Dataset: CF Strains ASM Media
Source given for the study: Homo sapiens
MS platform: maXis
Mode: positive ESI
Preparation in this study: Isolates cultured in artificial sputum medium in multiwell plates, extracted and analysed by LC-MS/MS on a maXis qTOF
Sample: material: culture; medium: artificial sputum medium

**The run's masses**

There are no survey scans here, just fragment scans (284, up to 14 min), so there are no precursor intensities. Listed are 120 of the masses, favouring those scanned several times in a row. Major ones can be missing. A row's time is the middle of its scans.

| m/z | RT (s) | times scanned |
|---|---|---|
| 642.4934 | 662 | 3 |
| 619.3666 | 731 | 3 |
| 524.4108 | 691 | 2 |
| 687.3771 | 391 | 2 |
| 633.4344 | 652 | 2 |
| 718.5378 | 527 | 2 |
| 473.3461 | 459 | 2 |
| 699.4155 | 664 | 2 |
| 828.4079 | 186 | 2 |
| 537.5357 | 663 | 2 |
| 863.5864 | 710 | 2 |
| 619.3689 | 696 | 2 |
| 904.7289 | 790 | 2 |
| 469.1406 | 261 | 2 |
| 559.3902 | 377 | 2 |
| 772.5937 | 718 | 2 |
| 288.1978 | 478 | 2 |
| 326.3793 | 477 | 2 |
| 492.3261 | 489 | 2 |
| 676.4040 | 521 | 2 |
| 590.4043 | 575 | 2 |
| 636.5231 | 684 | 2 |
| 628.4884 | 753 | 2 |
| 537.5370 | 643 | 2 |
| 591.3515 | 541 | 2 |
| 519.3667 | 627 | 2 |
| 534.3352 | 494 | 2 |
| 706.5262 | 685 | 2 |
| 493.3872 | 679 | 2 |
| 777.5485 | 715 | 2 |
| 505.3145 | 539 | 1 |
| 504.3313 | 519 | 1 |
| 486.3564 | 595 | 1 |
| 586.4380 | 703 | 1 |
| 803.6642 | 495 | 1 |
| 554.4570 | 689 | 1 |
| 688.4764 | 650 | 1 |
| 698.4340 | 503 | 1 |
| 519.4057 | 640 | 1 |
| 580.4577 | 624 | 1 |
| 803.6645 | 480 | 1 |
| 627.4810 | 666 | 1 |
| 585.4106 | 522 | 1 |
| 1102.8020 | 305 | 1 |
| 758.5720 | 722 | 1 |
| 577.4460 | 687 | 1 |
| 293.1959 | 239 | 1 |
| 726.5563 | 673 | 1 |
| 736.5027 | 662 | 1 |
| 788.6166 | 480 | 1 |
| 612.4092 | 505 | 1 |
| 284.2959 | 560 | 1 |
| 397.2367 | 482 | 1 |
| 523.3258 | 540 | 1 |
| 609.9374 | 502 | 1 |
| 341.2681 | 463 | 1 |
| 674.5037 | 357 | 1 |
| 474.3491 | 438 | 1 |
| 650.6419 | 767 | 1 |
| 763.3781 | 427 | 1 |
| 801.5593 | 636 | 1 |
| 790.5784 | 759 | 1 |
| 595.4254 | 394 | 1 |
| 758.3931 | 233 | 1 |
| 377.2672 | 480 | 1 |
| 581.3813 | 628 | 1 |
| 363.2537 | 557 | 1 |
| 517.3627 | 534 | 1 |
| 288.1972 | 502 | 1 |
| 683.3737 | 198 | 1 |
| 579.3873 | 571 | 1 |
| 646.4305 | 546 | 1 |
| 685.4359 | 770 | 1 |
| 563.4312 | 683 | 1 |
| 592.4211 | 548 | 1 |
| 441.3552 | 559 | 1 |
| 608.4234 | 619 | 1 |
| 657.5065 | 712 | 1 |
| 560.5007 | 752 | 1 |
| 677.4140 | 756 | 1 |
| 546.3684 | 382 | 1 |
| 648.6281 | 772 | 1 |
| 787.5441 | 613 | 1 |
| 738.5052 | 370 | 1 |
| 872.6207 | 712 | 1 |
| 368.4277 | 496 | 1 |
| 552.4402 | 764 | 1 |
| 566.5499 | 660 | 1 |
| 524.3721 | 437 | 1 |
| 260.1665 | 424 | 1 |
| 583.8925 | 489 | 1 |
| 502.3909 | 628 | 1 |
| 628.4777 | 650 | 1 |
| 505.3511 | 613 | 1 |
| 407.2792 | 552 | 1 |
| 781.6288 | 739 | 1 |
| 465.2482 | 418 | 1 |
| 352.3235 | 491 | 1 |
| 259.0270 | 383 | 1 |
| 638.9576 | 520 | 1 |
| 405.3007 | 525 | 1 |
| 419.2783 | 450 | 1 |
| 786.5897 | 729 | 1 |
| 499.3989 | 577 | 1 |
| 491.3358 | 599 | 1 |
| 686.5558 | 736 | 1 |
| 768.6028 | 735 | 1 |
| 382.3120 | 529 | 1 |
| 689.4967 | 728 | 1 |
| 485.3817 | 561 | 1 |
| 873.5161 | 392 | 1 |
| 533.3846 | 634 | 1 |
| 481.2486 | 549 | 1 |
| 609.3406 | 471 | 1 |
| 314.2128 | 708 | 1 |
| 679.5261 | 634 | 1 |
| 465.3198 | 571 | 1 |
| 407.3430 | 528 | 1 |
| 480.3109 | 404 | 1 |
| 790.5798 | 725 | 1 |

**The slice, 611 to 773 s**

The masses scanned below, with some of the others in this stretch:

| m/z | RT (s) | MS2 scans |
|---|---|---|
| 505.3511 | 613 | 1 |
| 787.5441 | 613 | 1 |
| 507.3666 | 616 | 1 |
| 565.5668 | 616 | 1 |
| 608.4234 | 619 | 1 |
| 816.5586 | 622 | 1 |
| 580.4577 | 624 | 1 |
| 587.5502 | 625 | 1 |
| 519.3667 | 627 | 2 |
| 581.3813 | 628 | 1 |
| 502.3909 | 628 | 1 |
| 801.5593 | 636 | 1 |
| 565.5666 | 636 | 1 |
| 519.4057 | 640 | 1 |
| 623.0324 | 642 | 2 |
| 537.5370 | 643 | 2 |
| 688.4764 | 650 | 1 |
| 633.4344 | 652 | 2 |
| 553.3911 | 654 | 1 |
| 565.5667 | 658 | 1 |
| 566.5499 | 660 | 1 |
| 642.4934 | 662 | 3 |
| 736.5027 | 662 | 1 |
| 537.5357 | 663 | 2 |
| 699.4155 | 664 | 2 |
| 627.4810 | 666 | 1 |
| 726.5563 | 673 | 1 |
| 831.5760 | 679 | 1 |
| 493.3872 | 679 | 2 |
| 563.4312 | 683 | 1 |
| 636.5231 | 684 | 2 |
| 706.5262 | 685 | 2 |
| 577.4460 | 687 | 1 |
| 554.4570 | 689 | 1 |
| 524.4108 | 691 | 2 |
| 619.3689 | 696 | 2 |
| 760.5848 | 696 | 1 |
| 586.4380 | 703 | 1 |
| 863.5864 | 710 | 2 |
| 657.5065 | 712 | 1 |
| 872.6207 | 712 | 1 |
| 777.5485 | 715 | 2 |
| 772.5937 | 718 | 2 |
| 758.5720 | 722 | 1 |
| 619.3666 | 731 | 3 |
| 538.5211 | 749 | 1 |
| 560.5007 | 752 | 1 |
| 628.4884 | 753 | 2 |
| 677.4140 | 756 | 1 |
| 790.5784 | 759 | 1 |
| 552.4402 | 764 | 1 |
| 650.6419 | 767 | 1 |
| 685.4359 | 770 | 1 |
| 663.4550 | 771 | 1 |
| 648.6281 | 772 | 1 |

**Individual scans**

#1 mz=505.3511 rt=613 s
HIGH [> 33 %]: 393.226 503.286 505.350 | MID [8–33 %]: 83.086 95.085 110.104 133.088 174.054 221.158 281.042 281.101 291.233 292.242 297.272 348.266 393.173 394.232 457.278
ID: Ion formula probably C30H49O6+. This scan alone may not settle the call. Much of the strong signal is not assigned to this ion.

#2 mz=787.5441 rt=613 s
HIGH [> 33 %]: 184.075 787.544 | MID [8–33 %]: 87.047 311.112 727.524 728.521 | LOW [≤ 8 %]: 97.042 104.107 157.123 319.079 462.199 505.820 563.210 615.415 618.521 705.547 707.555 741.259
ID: Mass differences fit C2H4O2 to 727.524. Fragments with one fitting formula: 104.107 C5H14NO+.

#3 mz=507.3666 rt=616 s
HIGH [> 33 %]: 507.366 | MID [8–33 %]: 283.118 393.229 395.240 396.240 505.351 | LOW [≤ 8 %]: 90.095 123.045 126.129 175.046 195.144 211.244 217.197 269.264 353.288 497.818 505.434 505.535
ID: Fragments with one fitting formula: 123.045 C7H7O2+.

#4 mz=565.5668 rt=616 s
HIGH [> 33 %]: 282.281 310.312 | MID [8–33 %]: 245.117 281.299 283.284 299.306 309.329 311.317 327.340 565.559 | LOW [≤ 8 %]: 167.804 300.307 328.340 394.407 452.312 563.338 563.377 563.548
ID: [M+H]+ of C36H72N2O2; probably N-[2-(hexadecanoylamino)ethyl]octadecanamide, CCCCCCCCCCCCCCCCCC(=O)NCCNC(=O)CCCCCCCCCCCCCCC or a near isomer. (p = 0.70).
Assigned peaks: 282.281 C18H36NO+ | 299.306 C18H39N2O+ | 309.329 C20H41N2+ | 310.312 C20H40NO+ | 394.407 C26H52NO+ (loss of C10H21NO)

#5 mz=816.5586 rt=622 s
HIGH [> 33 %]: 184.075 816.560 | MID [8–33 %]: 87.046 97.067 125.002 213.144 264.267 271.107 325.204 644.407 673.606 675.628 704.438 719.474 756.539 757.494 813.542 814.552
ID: The ion is best explained as C47H79NO8P+.
Assigned peaks: 184.075 C12H10NO+ | 264.267 C18H34N+ | 644.407 C37H59NO6P+ (loss of C10H20O2) | 816.560 C47H79NO8P+ (precursor)

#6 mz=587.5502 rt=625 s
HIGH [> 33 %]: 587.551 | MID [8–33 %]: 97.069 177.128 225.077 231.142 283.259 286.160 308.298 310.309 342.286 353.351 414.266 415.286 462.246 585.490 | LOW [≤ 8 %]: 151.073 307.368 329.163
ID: The ion is C36H72N2NaO2+. This ion alone may not settle the call.

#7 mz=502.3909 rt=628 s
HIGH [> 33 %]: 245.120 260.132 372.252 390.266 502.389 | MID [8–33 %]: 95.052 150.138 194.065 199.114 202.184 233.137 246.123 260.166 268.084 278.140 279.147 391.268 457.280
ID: Ion formula probably C31H52NO4+.

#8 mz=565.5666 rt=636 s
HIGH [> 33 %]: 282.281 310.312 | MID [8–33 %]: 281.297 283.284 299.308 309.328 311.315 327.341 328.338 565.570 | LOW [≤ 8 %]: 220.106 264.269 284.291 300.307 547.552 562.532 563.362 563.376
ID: [M+H]+ of C36H72N2O2; probably N-[2-(hexadecanoylamino)ethyl]octadecanamide, CCCCCCCCCCCCCCCCCC(=O)NCCNC(=O)CCCCCCCCCCCCCCC or a near isomer. (p = 0.74). Likely class: Fatty Acyls. This scan alone may not settle the call.
Assigned peaks: 264.269 C18H34N+ | 281.297 C18H37N2+ | 282.281 C18H36NO+ | 299.308 C18H39N2O+ | 309.328 C20H41N2+ | 310.312 C20H40NO+ | 565.570 C36H73N2O2+ (precursor)

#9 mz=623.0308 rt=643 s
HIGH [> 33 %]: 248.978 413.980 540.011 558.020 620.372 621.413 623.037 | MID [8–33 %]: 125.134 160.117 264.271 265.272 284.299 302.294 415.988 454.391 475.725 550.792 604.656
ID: Fragments with one fitting formula: 125.134 C9H17+.

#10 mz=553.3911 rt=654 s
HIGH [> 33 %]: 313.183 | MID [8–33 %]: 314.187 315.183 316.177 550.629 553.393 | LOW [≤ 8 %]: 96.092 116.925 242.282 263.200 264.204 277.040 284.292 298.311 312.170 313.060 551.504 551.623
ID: Ion formula probably C33H54NaO5+. This scan alone may not settle the call. Much of the strong signal is not assigned to this ion.

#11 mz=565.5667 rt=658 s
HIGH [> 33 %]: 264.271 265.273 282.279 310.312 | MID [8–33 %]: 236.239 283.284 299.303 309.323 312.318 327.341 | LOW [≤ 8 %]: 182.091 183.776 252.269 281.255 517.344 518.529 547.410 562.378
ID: Ion formula probably C36H73N2O2+.

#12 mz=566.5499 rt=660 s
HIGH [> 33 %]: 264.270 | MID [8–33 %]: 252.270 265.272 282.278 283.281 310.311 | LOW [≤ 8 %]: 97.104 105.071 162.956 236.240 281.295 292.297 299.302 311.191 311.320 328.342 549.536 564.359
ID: [M+H]+ of Cer 18:1;O2/18:0, C36H71NO3 (rule-based lipid annotation).
Assigned peaks: 252.270 C17H34N+ | 264.270 C18H34N+ | 282.278 C18H36NO+ | 292.297 C20H38N+ | 310.311 C20H40NO+

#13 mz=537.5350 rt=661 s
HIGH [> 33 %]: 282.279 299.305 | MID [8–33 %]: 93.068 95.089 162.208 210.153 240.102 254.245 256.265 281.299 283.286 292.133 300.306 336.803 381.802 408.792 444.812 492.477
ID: Ion formula probably C34H69N2O2+. (p = 0.63).
Structure candidates for C34H68N2O2 [M+H]+, most likely first: 0.20 N-[2-(hexadecanoylamino)ethyl]hexadecanamide, CCCCCCCCCCCCCCCC(=O)NCCNC(=O)CCCCCCCCCCCCCCC | 0.04 2-hexyl-N-[2-(2-hexyldecanoylamino)ethyl]decanamide, CCCCCCCCC(CCCCCC)C(=O)NCCNC(=O)C(CCCCCC)CCCCCCCC | 0.76 other
Assigned peaks: 256.265 C16H34NO+ | 282.279 C18H36NO+ | 299.305 C18H39N2O+ | 492.477 C32H62NO2+ (loss of C2H7N)

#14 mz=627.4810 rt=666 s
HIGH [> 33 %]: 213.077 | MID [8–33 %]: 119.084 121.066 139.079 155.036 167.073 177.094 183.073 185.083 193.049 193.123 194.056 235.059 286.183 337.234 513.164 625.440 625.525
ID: Ion formula probably C36H67O8+. This ion alone may not settle the call.

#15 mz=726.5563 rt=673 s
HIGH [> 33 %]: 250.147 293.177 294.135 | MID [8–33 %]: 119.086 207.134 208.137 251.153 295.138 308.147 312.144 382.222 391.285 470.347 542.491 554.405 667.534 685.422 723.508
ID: Fragments with one fitting formula: 119.086 C9H11+.

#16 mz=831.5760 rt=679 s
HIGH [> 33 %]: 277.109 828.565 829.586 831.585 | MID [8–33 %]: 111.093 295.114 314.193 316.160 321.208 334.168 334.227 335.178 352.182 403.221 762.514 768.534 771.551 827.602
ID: Mass differences fit C2H4O2 to 771.551. Fragments with one fitting formula: 111.093 C6H11N2+.

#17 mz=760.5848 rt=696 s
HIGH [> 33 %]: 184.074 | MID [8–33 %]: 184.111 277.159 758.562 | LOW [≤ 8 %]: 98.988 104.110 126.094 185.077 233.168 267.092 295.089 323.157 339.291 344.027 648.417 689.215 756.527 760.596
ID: Fragments are those of a phosphatidylcholine. Mass fits PC 34:1, C42H82NO8P, as [M+H]+.
Assigned peaks: 277.159 C20H21O+ | 339.291 C21H39O3+

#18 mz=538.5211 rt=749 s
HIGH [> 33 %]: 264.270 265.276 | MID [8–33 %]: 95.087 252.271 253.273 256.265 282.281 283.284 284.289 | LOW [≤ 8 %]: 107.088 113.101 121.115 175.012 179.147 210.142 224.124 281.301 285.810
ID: Cer 18:1;O2/16:0, C34H67NO3, [M+H]+; ceramide by its class-specific fragments.
Assigned peaks: 256.265 C16H34NO+ | 264.270 C18H34N+ | 282.281 C18H36NO+

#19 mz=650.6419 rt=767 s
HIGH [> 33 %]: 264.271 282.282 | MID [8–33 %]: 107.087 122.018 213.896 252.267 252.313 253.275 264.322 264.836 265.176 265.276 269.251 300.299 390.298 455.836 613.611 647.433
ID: Cer 18:1;O2/24:0, C42H83NO3, [M+H]+; ceramide by its class-specific fragments.
Assigned peaks: 107.087 C8H11+ | 252.267 C17H34N+ | 282.282 C18H36NO+

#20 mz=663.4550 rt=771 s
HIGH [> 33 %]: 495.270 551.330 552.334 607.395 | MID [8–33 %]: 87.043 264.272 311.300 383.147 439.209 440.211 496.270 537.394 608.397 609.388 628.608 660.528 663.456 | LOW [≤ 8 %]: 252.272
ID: Level 3: C42H63O4P | [M+H]+ | Tris(2,4-di-tert-butylphenyl)phosphate or isomer | CC(C)(C)c1ccc(OP(=O)(Oc2ccc(C(C)(C)C)cc2C(C)(C)C)Oc2ccc(C(C)(C)C)cc2C(C)(C)C)c(C(C)(C)C)c1. Belongs to Organic acids and derivatives / Organic phosphoric acids and derivatives.
Assigned peaks: 495.270 C30H40O4P+ (loss of C12H24) | 551.330 C34H48O4P+ (loss of C8H16) | 607.395 C38H56O4P+ (loss of C4H8) | 663.456 C42H64O4P+ (precursor)

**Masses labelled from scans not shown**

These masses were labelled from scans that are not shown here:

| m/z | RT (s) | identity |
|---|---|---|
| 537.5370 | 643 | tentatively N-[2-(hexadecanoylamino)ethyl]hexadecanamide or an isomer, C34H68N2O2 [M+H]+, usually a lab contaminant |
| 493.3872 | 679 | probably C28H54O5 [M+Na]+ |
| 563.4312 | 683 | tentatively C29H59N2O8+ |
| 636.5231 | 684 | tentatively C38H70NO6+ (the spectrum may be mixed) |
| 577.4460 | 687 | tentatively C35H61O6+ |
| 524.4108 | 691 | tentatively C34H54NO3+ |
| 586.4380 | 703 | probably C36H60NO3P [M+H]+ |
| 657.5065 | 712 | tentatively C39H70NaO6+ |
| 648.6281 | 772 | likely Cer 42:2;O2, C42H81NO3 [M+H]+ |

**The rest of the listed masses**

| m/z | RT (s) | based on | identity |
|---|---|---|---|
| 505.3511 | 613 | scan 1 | tentatively C30H49O6+ (the spectrum may be mixed) |
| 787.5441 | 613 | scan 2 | unassigned |
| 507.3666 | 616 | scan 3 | unassigned |
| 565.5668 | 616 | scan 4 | likely N-[2-(hexadecanoylamino)ethyl]octadecanamide or an isomer, C36H72N2O2 [M+H]+, usually a lab contaminant |
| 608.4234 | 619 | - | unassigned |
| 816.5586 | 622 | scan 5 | C47H79NO8P+ |
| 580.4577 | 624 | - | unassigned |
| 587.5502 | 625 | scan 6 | probably C36H72N2NaO2+ |
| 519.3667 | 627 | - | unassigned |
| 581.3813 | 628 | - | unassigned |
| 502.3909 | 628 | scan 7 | tentatively C31H52NO4+ |
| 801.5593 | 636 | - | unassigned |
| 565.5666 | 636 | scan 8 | likely N-[2-(hexadecanoylamino)ethyl]octadecanamide or an isomer, C36H72N2O2 [M+H]+, usually a lab contaminant |
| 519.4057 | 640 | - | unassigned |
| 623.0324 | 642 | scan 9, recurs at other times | unassigned (perhaps background, or a peak's tail) |
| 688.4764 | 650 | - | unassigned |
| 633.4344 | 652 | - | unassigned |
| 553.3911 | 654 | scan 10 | tentatively C33H54NaO5+ (the spectrum may be mixed) |
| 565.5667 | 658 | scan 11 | tentatively C36H73N2O2+ |
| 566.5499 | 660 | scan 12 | Cer 18:1;O2/18:0, C36H71NO3 [M+H]+ |
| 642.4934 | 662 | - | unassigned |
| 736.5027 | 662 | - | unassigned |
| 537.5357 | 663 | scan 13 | tentatively C34H69N2O2+ |
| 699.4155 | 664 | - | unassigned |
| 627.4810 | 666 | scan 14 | tentatively C36H67O8+ |
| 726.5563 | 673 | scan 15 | unassigned |
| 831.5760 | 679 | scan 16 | unassigned |
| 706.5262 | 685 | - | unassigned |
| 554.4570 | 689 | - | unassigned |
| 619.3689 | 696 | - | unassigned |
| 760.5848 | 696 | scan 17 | PC 34:1, C42H82NO8P [M+H]+ |
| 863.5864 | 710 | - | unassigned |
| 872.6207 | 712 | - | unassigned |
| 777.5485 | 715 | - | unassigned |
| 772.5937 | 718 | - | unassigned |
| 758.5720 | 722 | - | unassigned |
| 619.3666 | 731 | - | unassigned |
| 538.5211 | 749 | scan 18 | Cer 18:1;O2/16:0, C34H67NO3 [M+H]+ |
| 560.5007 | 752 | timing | probably [M+Na]+ of the molecule that gives 538.5211 (Cer 18:1;O2/16:0) |
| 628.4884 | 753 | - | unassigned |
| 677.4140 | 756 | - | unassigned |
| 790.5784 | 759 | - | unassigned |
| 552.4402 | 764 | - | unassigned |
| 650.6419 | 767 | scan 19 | Cer 18:1;O2/24:0, C42H83NO3 [M+H]+ |
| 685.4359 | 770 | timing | probably [M+Na]+ of the molecule that gives 663.4550 (tentatively Tris(2,4-di-tert-butylphenyl)phosphate or an isomer), usually a lab contaminant |
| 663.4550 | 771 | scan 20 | tentatively Tris(2,4-di-tert-butylphenyl)phosphate or an isomer, C42H63O4P [M+H]+, usually a lab contaminant |

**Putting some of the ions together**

- At 749 s, 2 masses probably come from one molecule, Cer 18:1;O2/16:0 (C34H67NO3): 538.5211 [M+H]+ and 560.5007 [M+Na]+.
- At 771 s, 2 masses probably come from one molecule, tentatively Tris(2,4-di-tert-butylphenyl)phosphate or an isomer (C42H63O4P), usually a lab contaminant: 663.4550 [M+H]+ and 685.4359 [M+Na]+.